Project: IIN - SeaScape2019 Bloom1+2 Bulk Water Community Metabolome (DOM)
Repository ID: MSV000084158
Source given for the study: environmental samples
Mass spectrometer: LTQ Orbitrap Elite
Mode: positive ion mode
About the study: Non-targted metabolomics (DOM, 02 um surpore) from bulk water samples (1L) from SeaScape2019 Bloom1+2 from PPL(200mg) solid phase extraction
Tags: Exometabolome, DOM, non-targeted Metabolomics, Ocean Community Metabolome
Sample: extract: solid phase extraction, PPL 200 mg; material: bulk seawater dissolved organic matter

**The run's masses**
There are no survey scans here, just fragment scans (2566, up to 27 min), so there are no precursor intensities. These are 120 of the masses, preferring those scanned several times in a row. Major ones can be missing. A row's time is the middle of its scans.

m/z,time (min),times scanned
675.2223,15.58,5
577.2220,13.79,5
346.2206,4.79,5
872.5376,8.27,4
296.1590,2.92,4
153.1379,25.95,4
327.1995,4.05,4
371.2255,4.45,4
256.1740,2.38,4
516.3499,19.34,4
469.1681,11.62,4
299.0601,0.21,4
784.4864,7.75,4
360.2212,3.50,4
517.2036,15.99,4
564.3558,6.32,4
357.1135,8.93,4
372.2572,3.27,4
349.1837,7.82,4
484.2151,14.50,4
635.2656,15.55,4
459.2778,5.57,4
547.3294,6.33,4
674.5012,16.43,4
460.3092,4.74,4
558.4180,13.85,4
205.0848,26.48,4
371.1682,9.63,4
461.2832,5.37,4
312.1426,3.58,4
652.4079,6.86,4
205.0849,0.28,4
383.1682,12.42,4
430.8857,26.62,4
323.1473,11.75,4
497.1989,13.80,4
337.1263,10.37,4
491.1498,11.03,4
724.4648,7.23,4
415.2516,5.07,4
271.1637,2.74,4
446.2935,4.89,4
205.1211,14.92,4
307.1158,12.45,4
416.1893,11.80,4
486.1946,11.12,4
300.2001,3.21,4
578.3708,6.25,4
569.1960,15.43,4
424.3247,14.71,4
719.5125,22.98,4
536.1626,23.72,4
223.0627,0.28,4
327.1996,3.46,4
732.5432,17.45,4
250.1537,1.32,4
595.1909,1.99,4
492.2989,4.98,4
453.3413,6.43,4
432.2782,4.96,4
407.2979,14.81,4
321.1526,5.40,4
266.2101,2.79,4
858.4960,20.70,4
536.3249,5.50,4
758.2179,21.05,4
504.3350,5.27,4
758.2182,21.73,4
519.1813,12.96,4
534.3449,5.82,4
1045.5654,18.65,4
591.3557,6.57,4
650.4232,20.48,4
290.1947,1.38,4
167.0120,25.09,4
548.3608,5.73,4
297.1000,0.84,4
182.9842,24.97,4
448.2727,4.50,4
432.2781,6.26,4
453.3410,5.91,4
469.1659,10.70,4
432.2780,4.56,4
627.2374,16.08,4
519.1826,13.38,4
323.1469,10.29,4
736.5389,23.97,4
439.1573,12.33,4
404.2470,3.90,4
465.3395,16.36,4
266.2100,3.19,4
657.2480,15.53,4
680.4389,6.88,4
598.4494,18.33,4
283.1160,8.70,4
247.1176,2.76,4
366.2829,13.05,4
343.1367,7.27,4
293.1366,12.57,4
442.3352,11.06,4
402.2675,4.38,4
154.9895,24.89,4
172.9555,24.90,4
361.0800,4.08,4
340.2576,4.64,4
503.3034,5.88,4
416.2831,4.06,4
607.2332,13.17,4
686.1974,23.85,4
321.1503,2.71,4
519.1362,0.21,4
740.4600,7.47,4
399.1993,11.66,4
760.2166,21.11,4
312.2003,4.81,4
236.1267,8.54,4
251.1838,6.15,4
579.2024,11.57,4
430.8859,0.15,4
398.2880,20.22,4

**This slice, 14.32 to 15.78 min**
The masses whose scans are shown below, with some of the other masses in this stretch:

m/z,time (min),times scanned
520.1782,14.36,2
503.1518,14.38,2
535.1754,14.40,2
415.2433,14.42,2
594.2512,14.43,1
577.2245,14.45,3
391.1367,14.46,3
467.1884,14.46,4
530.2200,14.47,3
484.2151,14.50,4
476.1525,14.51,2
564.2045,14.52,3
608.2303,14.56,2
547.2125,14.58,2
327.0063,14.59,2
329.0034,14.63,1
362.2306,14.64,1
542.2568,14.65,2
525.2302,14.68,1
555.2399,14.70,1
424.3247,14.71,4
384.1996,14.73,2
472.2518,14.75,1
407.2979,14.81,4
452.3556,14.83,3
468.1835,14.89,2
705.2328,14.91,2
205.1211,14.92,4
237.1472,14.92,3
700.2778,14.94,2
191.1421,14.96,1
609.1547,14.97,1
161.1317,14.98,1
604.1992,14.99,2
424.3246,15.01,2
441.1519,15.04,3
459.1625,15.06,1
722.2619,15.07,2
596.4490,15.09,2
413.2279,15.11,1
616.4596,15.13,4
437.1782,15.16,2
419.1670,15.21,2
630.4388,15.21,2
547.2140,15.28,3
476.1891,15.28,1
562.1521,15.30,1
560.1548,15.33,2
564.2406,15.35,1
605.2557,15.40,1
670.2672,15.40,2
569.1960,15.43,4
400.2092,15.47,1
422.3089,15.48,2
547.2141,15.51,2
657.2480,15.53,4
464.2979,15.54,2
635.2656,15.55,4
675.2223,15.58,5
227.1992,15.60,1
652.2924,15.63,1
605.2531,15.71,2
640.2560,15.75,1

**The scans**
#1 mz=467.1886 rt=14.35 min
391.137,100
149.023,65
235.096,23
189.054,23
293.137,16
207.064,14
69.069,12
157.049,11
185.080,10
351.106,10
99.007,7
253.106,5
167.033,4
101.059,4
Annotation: Composition C23H31O10+; not identified further. (p = 0.95).
Peak assignments: 69.069 = C5H9+ | 99.007 = C4H3O3+ | 149.023 = C8H5O3+ | 157.049 = C7H9O4+ | 167.033 = C8H7O4+ | 185.080 = C9H13O4+ | 189.054 = C11H9O3+ | 207.064 = C11H11O4+ | 235.096 = C13H15O4+ | 253.106 = C13H17O5+ | 293.137 = C16H21O5+ | 351.106 = C17H19O8+ | 391.137 = C20H23O8+

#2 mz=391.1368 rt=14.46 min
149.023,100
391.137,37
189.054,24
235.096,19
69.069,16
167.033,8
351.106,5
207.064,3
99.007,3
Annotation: Composition C20H23O8+; not identified further. (p = 0.98).
Peak assignments: 69.069 = C5H9+ | 149.023 = C8H5O3+ | 167.033 = C8H7O4+ | 189.054 = C11H9O3+ | 235.096 = C13H15O4+ | 351.106 = C17H19O8+ | 391.137 = C20H23O8+ precursor

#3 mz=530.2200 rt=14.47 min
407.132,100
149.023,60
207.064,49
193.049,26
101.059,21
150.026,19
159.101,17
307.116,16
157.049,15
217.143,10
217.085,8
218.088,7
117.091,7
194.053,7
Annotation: Likely formula C24H32O12 ([M+NH4]+, ion C24H36NO12+). (p = 0.82).
Peak assignments: 101.059 = C5H9O2+ | 117.091 = C6H13O2+ | 149.023 = C8H5O3+ | 157.049 = C7H9O4+ | 159.101 = C8H15O3+ | 193.049 = C10H9O4+ | 207.064 = C11H11O4+ | 217.085 = C13H13O3+ | 217.143 = C11H21O4+ | 307.116 = C16H19O6+

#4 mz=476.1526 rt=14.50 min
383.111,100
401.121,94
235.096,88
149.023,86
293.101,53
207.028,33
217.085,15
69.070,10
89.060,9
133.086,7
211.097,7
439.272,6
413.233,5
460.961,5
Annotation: Likely formula C23H22O10 ([M+NH4]+, ion C23H26NO10+). (p = 0.81).
Peak assignments: 69.070 = C5H9+ | 89.060 = C4H9O2+ | 133.086 = C6H13O3+ | 149.023 = C8H5O3+ | 207.028 = C10H7O5+ | 217.085 = C13H13O3+ | 235.096 = C13H15O4+ | 293.101 = C15H17O6+ | 383.111 = C21H19O7+ | 401.121 = C21H21O8+

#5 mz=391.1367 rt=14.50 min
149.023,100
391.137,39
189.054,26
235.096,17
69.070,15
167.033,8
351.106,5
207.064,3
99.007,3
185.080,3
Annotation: Composition C20H23O8+; not identified further. (p = 0.98).
Peak assignments: 69.070 = C5H9+ | 149.023 = C8H5O3+ | 167.033 = C8H7O4+ | 189.054 = C11H9O3+ | 235.096 = C13H15O4+ | 351.106 = C17H19O8+ | 391.137 = C20H23O8+ precursor

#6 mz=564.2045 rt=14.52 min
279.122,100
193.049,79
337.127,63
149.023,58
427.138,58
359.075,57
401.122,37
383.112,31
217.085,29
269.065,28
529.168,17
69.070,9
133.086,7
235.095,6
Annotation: Likely formula C27H30O12 ([M+NH4]+, ion C27H34NO12+). (p = 0.97).
Peak assignments: 69.070 = C5H9+ | 133.086 = C6H13O3+ | 149.023 = C8H5O3+ | 193.049 = C10H9O4+ | 217.085 = C13H13O3+ | 235.095 = C13H15O4+ | 269.065 = C12H13O7+ | 279.122 = C15H19O5+ | 337.127 = C17H21O7+ | 359.075 = C18H15O8+ | 383.112 = C21H19O7+ | 401.122 = C21H21O8+ | 427.138 = C23H23O8+ | 529.168 = C27H29O11+

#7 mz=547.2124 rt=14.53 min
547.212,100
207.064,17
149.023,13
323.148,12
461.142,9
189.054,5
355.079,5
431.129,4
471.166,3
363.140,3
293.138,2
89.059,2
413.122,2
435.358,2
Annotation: Likely formula C26H36O11 ([M+Na]+, ion C26H36NaO11+). (p = 0.71).
Peak assignments: 89.059 = C4H9O2+ | 149.023 = C8H5O3+ | 189.054 = C11H9O3+ | 207.064 = C11H11O4+ | 293.138 = C16H21O5+ | 323.148 = C17H23O6+ | 363.140 = C17H24NaO7+ | 431.129 = C20H24NaO9+ | 547.212 = C26H36NaO11+ precursor

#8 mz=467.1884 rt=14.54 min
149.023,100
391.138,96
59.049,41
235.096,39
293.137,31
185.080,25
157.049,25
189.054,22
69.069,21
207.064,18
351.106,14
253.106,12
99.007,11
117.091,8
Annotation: Composition C23H31O10+; not identified further. (p = 0.95).
Peak assignments: 59.049 = C3H7O+ | 69.069 = C5H9+ | 99.007 = C4H3O3+ | 117.091 = C6H13O2+ | 149.023 = C8H5O3+ | 157.049 = C7H9O4+ | 185.080 = C9H13O4+ | 189.054 = C11H9O3+ | 207.064 = C11H11O4+ | 235.096 = C13H15O4+ | 253.106 = C13H17O5+ | 293.137 = C16H21O5+ | 351.106 = C17H19O8+ | 391.138 = C20H23O8+

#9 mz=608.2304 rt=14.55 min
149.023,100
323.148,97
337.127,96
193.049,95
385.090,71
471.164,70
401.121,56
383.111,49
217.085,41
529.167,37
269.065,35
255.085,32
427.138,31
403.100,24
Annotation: Likely formula C29H34O13 ([M+NH4]+, ion C29H38NO13+). (p = 0.94).
Peak assignments: 149.023 = C8H5O3+ | 193.049 = C10H9O4+ | 217.085 = C13H13O3+ | 255.085 = C12H15O6+ | 269.065 = C12H13O7+ | 323.148 = C17H23O6+ | 337.127 = C17H21O7+ | 383.111 = C21H19O7+ | 385.090 = C20H17O8+ | 401.121 = C21H21O8+ | 403.100 = C20H19O9+ | 427.138 = C23H23O8+ | 471.164 = C25H27O9+ | 529.167 = C27H29O11+

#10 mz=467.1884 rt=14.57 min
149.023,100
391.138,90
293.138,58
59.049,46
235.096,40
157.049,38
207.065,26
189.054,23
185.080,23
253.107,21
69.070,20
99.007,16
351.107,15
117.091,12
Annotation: Composition C23H31O10+; not identified further. (p = 0.95).
Peak assignments: 59.049 = C3H7O+ | 69.070 = C5H9+ | 99.007 = C4H3O3+ | 117.091 = C6H13O2+ | 149.023 = C8H5O3+ | 157.049 = C7H9O4+ | 185.080 = C9H13O4+ | 189.054 = C11H9O3+ | 207.065 = C11H11O4+ | 235.096 = C13H15O4+ | 253.107 = C13H17O5+ | 293.138 = C16H21O5+ | 351.107 = C17H19O8+ | 391.138 = C20H23O8+

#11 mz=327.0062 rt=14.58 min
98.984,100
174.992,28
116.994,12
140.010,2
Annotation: Tentative composition C9H19Cl3O4P+. (p = 0.88) Class: Organic phosphoric acids and derivatives.

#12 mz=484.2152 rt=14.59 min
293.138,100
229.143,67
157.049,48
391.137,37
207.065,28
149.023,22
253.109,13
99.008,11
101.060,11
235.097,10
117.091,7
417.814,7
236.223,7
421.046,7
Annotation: Likely formula C23H30O10 ([M+NH4]+, ion C23H34NO10+). (p = 0.90).
Peak assignments: 99.008 = C4H3O3+ | 101.060 = C5H9O2+ | 117.091 = C6H13O2+ | 149.023 = C8H5O3+ | 157.049 = C7H9O4+ | 207.065 = C11H11O4+ | 229.143 = C12H21O4+ | 253.109 = C16H15NO2+• | 293.138 = C16H21O5+ | 391.137 = C20H23O8+

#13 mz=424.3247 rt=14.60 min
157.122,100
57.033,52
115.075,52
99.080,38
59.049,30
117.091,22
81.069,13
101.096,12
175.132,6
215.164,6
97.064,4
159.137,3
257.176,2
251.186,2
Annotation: [M+NH4]+ of C21H42O7; best candidate, uncertain: C=CCOCC(C)OCC(C)OCC(C)OCC(C)OCC(C)OCC(C)O. (p = 0.62). Class: Organooxygen compounds.
Peak assignments: 57.033 = C3H5O+ | 59.049 = C3H7O+ | 81.069 = C6H9+ | 97.064 = C6H9O+ | 99.080 = C6H11O+ | 101.096 = C6H13O+ | 115.075 = C6H11O2+ | 117.091 = C6H13O2+ | 157.122 = C9H17O2+ | 175.132 = C9H19O3+ | 215.164 = C12H23O3+
Structure candidates for C21H42O7 [M+NH4]+, most likely first: C=CCOCC(C)OCC(C)OCC(C)OCC(C)OCC(C)OCC(C)O, p=0.62 | C=CCOC(C)COC(C)COC(C)COC(C)COC(C)COC(C)CO (in silico), p=0.03 | none of these, p=0.35

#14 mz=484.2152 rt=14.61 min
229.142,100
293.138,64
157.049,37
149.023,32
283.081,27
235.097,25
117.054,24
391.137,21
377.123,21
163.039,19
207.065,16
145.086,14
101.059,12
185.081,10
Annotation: Likely formula C23H30O10 ([M+NH4]+, ion C23H34NO10+). (p = 0.88).
Peak assignments: 101.059 = C5H9O2+ | 117.054 = C5H9O3+ | 145.086 = C7H13O3+ | 149.023 = C8H5O3+ | 157.049 = C7H9O4+ | 163.039 = C9H7O3+ | 185.081 = C9H13O4+ | 207.065 = C11H11O4+ | 229.142 = C12H21O4+ | 293.138 = C16H21O5+ | 391.137 = C20H23O8+

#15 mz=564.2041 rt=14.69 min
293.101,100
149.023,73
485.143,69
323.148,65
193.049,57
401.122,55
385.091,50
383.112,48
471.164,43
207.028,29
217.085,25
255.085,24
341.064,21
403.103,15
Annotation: Likely formula C27H30O12 ([M+NH4]+, ion C27H34NO12+). (p = 0.99).
Peak assignments: 149.023 = C8H5O3+ | 193.049 = C10H9O4+ | 207.028 = C10H7O5+ | 217.085 = C13H13O3+ | 255.085 = C12H15O6+ | 293.101 = C15H17O6+ | 323.148 = C17H23O6+ | 341.064 = C18H13O7+ | 383.112 = C21H19O7+ | 385.091 = C20H17O8+ | 401.122 = C21H21O8+ | 471.164 = C25H27O9+ | 485.143 = C25H25O10+

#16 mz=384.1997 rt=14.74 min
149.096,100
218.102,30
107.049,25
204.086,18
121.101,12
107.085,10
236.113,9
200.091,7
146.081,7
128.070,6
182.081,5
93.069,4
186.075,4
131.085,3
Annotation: Composition C19H30NO7+; not identified further. (p = 0.95).
Peak assignments: 107.049 = C7H7O+ | 107.085 = C8H11+ | 121.101 = C9H13+ | 128.070 = C6H10NO2+ | 146.081 = C6H12NO3+ | 149.096 = C10H13O+ | 182.081 = C9H12NO3+ | 200.091 = C9H14NO4+ | 204.086 = C8H14NO5+ | 218.102 = C9H16NO5+ | 236.113 = C9H18NO6+

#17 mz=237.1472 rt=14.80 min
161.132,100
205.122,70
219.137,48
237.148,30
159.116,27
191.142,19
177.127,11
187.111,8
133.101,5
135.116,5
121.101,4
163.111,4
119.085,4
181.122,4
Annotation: Composition C14H21O3+; not identified further. (p = 1.00).
Peak assignments: 121.101 = C9H13+ | 133.101 = C10H13+ | 135.116 = C10H15+ | 159.116 = C12H15+ | 161.132 = C12H17+ | 163.111 = C11H15O+ | 177.127 = C12H17O+ | 187.111 = C13H15O+ | 191.142 = C13H19O+ | 205.122 = C13H17O2+ | 219.137 = C14H19O2+ | 237.148 = C14H21O3+ precursor

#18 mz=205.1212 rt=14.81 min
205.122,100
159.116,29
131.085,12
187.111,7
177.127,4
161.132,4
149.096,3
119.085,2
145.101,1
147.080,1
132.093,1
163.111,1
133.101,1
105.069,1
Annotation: Composition C13H17O2+; not identified further. (p = 1.00).
Peak assignments: 119.085 = C9H11+ | 131.085 = C10H11+ | 145.101 = C11H13+ | 147.080 = C10H11O+ | 149.096 = C10H13O+ | 159.116 = C12H15+ | 161.132 = C12H17+ | 163.111 = C11H15O+ | 177.127 = C12H17O+ | 187.111 = C13H15O+ | 205.122 = C13H17O2+ precursor

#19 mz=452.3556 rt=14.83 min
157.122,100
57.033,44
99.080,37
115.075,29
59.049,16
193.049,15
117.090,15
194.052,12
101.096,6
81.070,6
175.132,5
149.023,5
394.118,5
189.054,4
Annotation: Likely formula C23H46O7 ([M+NH4]+, ion C23H50NO7+). (p = 0.91). Class: Organooxygen compounds.
Peak assignments: 57.033 = C3H5O+ | 59.049 = C3H7O+ | 81.070 = C6H9+ | 99.080 = C6H11O+ | 101.096 = C6H13O+ | 115.075 = C6H11O2+ | 117.090 = C6H13O2+ | 157.122 = C9H17O2+ | 175.132 = C9H19O3+

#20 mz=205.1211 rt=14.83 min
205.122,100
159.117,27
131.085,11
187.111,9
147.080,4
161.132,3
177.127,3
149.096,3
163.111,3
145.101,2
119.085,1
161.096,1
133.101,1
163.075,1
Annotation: Composition C13H17O2+; not identified further. (p = 1.00).
Peak assignments: 119.085 = C9H11+ | 131.085 = C10H11+ | 133.101 = C10H13+ | 145.101 = C11H13+ | 147.080 = C10H11O+ | 149.096 = C10H13O+ | 159.117 = C12H15+ | 161.096 = C11H13O+ | 161.132 = C12H17+ | 163.111 = C11H15O+ | 177.127 = C12H17O+ | 187.111 = C13H15O+ | 205.122 = C13H17O2+ precursor

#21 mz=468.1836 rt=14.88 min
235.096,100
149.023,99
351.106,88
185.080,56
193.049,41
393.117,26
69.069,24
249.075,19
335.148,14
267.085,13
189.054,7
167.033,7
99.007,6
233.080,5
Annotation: Likely formula C22H26O10 ([M+NH4]+, ion C22H30NO10+). (p = 0.93). Class: Carboxylic acids and derivatives.
Peak assignments: 69.069 = C5H9+ | 99.007 = C4H3O3+ | 149.023 = C8H5O3+ | 167.033 = C8H7O4+ | 185.080 = C9H13O4+ | 189.054 = C11H9O3+ | 193.049 = C10H9O4+ | 233.080 = C13H13O4+ | 235.096 = C13H15O4+ | 249.075 = C13H13O5+ | 267.085 = C13H15O6+ | 335.148 = C18H23O6+ | 351.106 = C17H19O8+ | 393.117 = C19H21O9+

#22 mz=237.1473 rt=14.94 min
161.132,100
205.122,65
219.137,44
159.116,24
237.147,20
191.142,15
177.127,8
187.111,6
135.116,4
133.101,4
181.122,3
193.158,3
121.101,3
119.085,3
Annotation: Composition C14H21O3+; not identified further. (p = 1.00).
Peak assignments: 133.101 = C10H13+ | 135.116 = C10H15+ | 159.116 = C12H15+ | 161.132 = C12H17+ | 177.127 = C12H17O+ | 187.111 = C13H15O+ | 191.142 = C13H19O+ | 205.122 = C13H17O2+ | 219.137 = C14H19O2+ | 237.147 = C14H21O3+ precursor

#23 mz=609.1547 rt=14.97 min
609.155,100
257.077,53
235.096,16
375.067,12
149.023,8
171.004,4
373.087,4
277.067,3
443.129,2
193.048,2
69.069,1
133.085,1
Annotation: Likely formula C29H30O13 ([M+Na]+, ion C29H30NaO13+). (p = 0.91).
Peak assignments: 149.023 = C8H5O3+ | 235.096 = C13H15O4+ | 257.077 = C13H14NaO4+ | 277.067 = C12H14NaO6+ | 373.087 = C17H18NaO8+ | 375.067 = C16H16NaO9+ | 609.155 = C29H30NaO13+ precursor

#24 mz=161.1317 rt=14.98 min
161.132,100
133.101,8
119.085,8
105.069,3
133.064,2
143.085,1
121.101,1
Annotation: Composition C12H17+; not identified further. (p = 1.00).
Peak assignments: 105.069 = C8H9+ | 119.085 = C9H11+ | 121.101 = C9H13+ | 133.101 = C10H13+ | 161.132 = C12H17+ precursor

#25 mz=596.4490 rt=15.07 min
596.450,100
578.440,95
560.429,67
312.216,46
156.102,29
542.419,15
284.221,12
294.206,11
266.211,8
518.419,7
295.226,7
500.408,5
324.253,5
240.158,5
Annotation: Composition C34H62NO7+; not identified further. (p = 0.91).
Peak assignments: 156.102 = C8H14NO2+ | 240.158 = C13H22NO3+ | 266.211 = C16H28NO2+ | 284.221 = C16H30NO3+ | 294.206 = C17H28NO3+ | 295.226 = C18H31O3+ | 312.216 = C17H30NO4+ | 500.408 = C32H54NO3+ | 518.419 = C32H56NO4+ | 542.419 = C34H56NO4+ | 560.429 = C34H58NO5+ | 578.440 = C34H60NO6+ | 596.450 = C34H62NO7+ precursor

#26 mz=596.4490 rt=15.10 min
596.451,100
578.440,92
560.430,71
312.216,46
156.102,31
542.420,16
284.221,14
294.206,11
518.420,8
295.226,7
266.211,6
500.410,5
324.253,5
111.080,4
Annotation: Composition C34H62NO7+; not identified further. (p = 0.91).
Peak assignments: 111.080 = C7H11O+ | 156.102 = C8H14NO2+ | 266.211 = C16H28NO2+ | 284.221 = C16H30NO3+ | 294.206 = C17H28NO3+ | 295.226 = C18H31O3+ | 312.216 = C17H30NO4+ | 324.253 = C19H34NO3+ | 518.420 = C32H56NO4+ | 542.420 = C34H56NO4+ | 560.430 = C34H58NO5+ | 578.440 = C34H60NO6+ | 596.451 = C34H62NO7+ precursor

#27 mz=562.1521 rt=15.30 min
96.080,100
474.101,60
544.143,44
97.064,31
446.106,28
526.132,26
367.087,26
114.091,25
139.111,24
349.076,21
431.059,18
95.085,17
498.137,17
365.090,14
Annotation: Precursor ion composition C26H28NO13+; no structure assigned.
Peak assignments: 95.085 = C7H11+ | 96.080 = C6H10N+ | 97.064 = C6H9O+ | 114.091 = C6H12NO+ | 139.111 = C9H15O+ | 349.076 = C13H17O11+ | 367.087 = C13H19O12+ | 431.059 = C20H15O11+ | 446.106 = C21H20NO10+ | 474.101 = C22H20NO11+ | 498.137 = C25H24NO10+ | 526.132 = C26H24NO11+ | 544.143 = C26H26NO12+

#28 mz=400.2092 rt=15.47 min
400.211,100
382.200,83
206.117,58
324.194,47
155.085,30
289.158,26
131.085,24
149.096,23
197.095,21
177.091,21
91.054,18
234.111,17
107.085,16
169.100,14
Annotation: Composition C23H30NO5+; not identified further. (p = 0.99).
Peak assignments: 91.054 = C7H7+ | 107.085 = C8H11+ | 131.085 = C10H11+ | 149.096 = C10H13O+ | 155.085 = C12H11+ | 169.100 = C13H13+ | 177.091 = C11H13O2+ | 197.095 = C14H13O+ | 206.117 = C12H16NO2+ | 234.111 = C13H16NO3+ | 289.158 = C21H21O+ | 324.194 = C21H26NO2+ | 382.200 = C23H28NO4+ | 400.211 = C23H30NO5+ precursor

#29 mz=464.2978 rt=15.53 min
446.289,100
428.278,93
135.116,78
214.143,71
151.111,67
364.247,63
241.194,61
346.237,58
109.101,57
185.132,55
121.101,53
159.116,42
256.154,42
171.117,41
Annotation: Composition C26H42NO6+; not identified further. (p = 0.98).
Peak assignments: 109.101 = C8H13+ | 121.101 = C9H13+ | 135.116 = C10H15+ | 151.111 = C10H15O+ | 159.116 = C12H15+ | 171.117 = C13H15+ | 185.132 = C14H17+ | 214.143 = C11H20NO3+ | 241.194 = C18H25+ | 256.154 = C13H22NO4+ | 346.237 = C21H32NO3+ | 364.247 = C21H34NO4+ | 428.278 = C26H38NO4+ | 446.289 = C26H40NO5+

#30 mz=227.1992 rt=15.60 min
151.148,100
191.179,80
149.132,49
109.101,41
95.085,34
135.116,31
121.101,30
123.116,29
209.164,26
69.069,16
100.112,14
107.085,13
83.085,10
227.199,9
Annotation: Likely formula C14H26O2 ([M+H]+, ion C14H27O2+). (p = 0.97).
Peak assignments: 69.069 = C5H9+ | 83.085 = C6H11+ | 95.085 = C7H11+ | 107.085 = C8H11+ | 109.101 = C8H13+ | 121.101 = C9H13+ | 123.116 = C9H15+ | 149.132 = C11H17+ | 151.148 = C11H19+ | 191.179 = C14H23+ | 227.199 = C14H27O2+ precursor

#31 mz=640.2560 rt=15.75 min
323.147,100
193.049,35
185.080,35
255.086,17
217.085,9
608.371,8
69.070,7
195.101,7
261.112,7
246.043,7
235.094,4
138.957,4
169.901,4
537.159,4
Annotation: Likely formula C30H38O14 ([M+NH4]+, ion C30H42NO14+). (p = 0.80).
Peak assignments: 69.070 = C5H9+ | 185.080 = C9H13O4+ | 193.049 = C10H9O4+ | 195.101 = C11H15O3+ | 217.085 = C13H13O3+ | 255.086 = C12H15O6+ | 261.112 = C15H17O4+ | 323.147 = C17H23O6+ | 537.159 = C25H29O13+

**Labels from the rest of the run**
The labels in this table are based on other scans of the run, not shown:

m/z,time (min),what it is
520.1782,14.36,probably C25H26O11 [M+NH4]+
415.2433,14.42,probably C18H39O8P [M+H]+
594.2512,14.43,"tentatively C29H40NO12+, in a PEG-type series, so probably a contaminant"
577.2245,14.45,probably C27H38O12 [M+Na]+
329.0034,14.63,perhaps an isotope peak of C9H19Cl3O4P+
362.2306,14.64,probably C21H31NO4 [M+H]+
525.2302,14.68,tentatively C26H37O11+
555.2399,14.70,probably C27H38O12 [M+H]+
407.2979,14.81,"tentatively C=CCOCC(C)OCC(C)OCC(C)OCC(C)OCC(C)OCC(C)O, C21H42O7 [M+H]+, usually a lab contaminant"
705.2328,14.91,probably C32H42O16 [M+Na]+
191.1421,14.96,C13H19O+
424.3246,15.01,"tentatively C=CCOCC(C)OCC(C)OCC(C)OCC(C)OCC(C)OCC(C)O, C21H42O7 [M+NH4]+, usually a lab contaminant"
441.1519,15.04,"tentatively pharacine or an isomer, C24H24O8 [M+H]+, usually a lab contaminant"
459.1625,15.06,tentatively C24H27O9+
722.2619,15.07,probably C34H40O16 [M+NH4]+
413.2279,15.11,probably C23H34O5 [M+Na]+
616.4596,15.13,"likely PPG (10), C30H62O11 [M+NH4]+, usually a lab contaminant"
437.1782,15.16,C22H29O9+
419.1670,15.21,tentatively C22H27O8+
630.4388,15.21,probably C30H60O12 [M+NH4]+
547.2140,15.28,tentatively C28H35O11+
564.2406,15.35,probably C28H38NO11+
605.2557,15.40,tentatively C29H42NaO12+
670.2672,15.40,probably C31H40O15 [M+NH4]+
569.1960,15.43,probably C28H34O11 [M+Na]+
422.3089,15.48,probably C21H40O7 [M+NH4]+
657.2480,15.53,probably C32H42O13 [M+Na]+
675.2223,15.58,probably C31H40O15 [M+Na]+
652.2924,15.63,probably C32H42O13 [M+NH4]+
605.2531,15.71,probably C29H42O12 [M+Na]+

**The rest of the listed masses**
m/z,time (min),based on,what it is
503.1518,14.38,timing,probably [M+H]+ of the molecule that gives 520.1782 (C25H26O11)
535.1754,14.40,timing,probably [M+Na]+ of the molecule that gives 530.2200 (C24H32O12)
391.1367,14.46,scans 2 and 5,C20H23O8+
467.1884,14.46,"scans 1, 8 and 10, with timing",probably [M+H]+ of the molecule that gives 484.2151 (C23H30O10)
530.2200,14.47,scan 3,probably C24H32O12 [M+NH4]+
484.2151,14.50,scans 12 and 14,probably C23H30O10 [M+NH4]+
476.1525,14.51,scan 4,probably C23H22O10 [M+NH4]+
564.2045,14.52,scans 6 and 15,probably C27H30O12 [M+NH4]+
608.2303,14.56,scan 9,probably C29H34O13 [M+NH4]+
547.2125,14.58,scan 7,probably C26H36O11 [M+Na]+
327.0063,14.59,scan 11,tentatively C9H19Cl3O4P+
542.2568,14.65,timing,probably [M+NH4]+ of the molecule that gives 547.2125 (C26H36O11)
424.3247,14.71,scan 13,"tentatively C=CCOCC(C)OCC(C)OCC(C)OCC(C)OCC(C)OCC(C)O, C21H42O7 [M+NH4]+, usually a lab contaminant"
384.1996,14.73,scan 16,C19H30NO7+
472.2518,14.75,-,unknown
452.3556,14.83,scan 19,probably C23H46O7 [M+NH4]+
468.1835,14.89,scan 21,probably C22H26O10 [M+NH4]+
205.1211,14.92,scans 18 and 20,C13H17O2+
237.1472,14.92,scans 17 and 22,C14H21O3+
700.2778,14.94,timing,probably [M+NH4]+ of the molecule that gives 705.2328 (C32H42O16)
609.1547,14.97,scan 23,probably C29H30O13 [M+Na]+
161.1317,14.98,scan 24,C12H17+
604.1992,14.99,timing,probably [M+NH4]+ of the molecule that gives 609.1547 (C29H30O13)
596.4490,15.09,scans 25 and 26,C34H62NO7+
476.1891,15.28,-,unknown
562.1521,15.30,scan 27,C26H28NO13+
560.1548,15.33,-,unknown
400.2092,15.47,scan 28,C23H30NO5+
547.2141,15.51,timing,probably [M+H]+ of the molecule that gives 569.1960 (C28H34O11)
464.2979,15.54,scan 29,C26H42NO6+
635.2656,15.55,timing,probably [M+H]+ of the molecule that gives 652.2924 (C32H42O13)
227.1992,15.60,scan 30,probably C14H26O2 [M+H]+
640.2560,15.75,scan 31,probably C30H38O14 [M+NH4]+

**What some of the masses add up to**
- At 14.36 min, 2 masses probably come from one molecule, C25H26O11: 520.1782 [M+NH4]+ and 503.1518 [M+H]+.
- At 14.47 min, 2 masses probably come from one molecule, C24H32O12: 530.2200 [M+NH4]+ and 535.1754 [M+Na]+.
- At 14.50 min, 2 masses probably come from one molecule, C23H30O10: 484.2151 [M+NH4]+ and 467.1884 [M+H]+.
- At 14.58 min, 2 masses probably come from one molecule, C26H36O11: 547.2125 [M+Na]+ and 542.2568 [M+NH4]+.
- At 14.91 min, 2 masses probably come from one molecule, C32H42O16: 705.2328 [M+Na]+ and 700.2778 [M+NH4]+.
- At 14.97 min, 2 masses probably come from one molecule, C29H30O13: 609.1547 [M+Na]+ and 604.1992 [M+NH4]+.
- At 15.43 min, 2 masses probably come from one molecule, C28H34O11: 569.1960 [M+Na]+ and 547.2141 [M+H]+.
- At 15.63 min, 2 masses probably come from one molecule, C32H42O13: 652.2924 [M+NH4]+ and 635.2656 [M+H]+.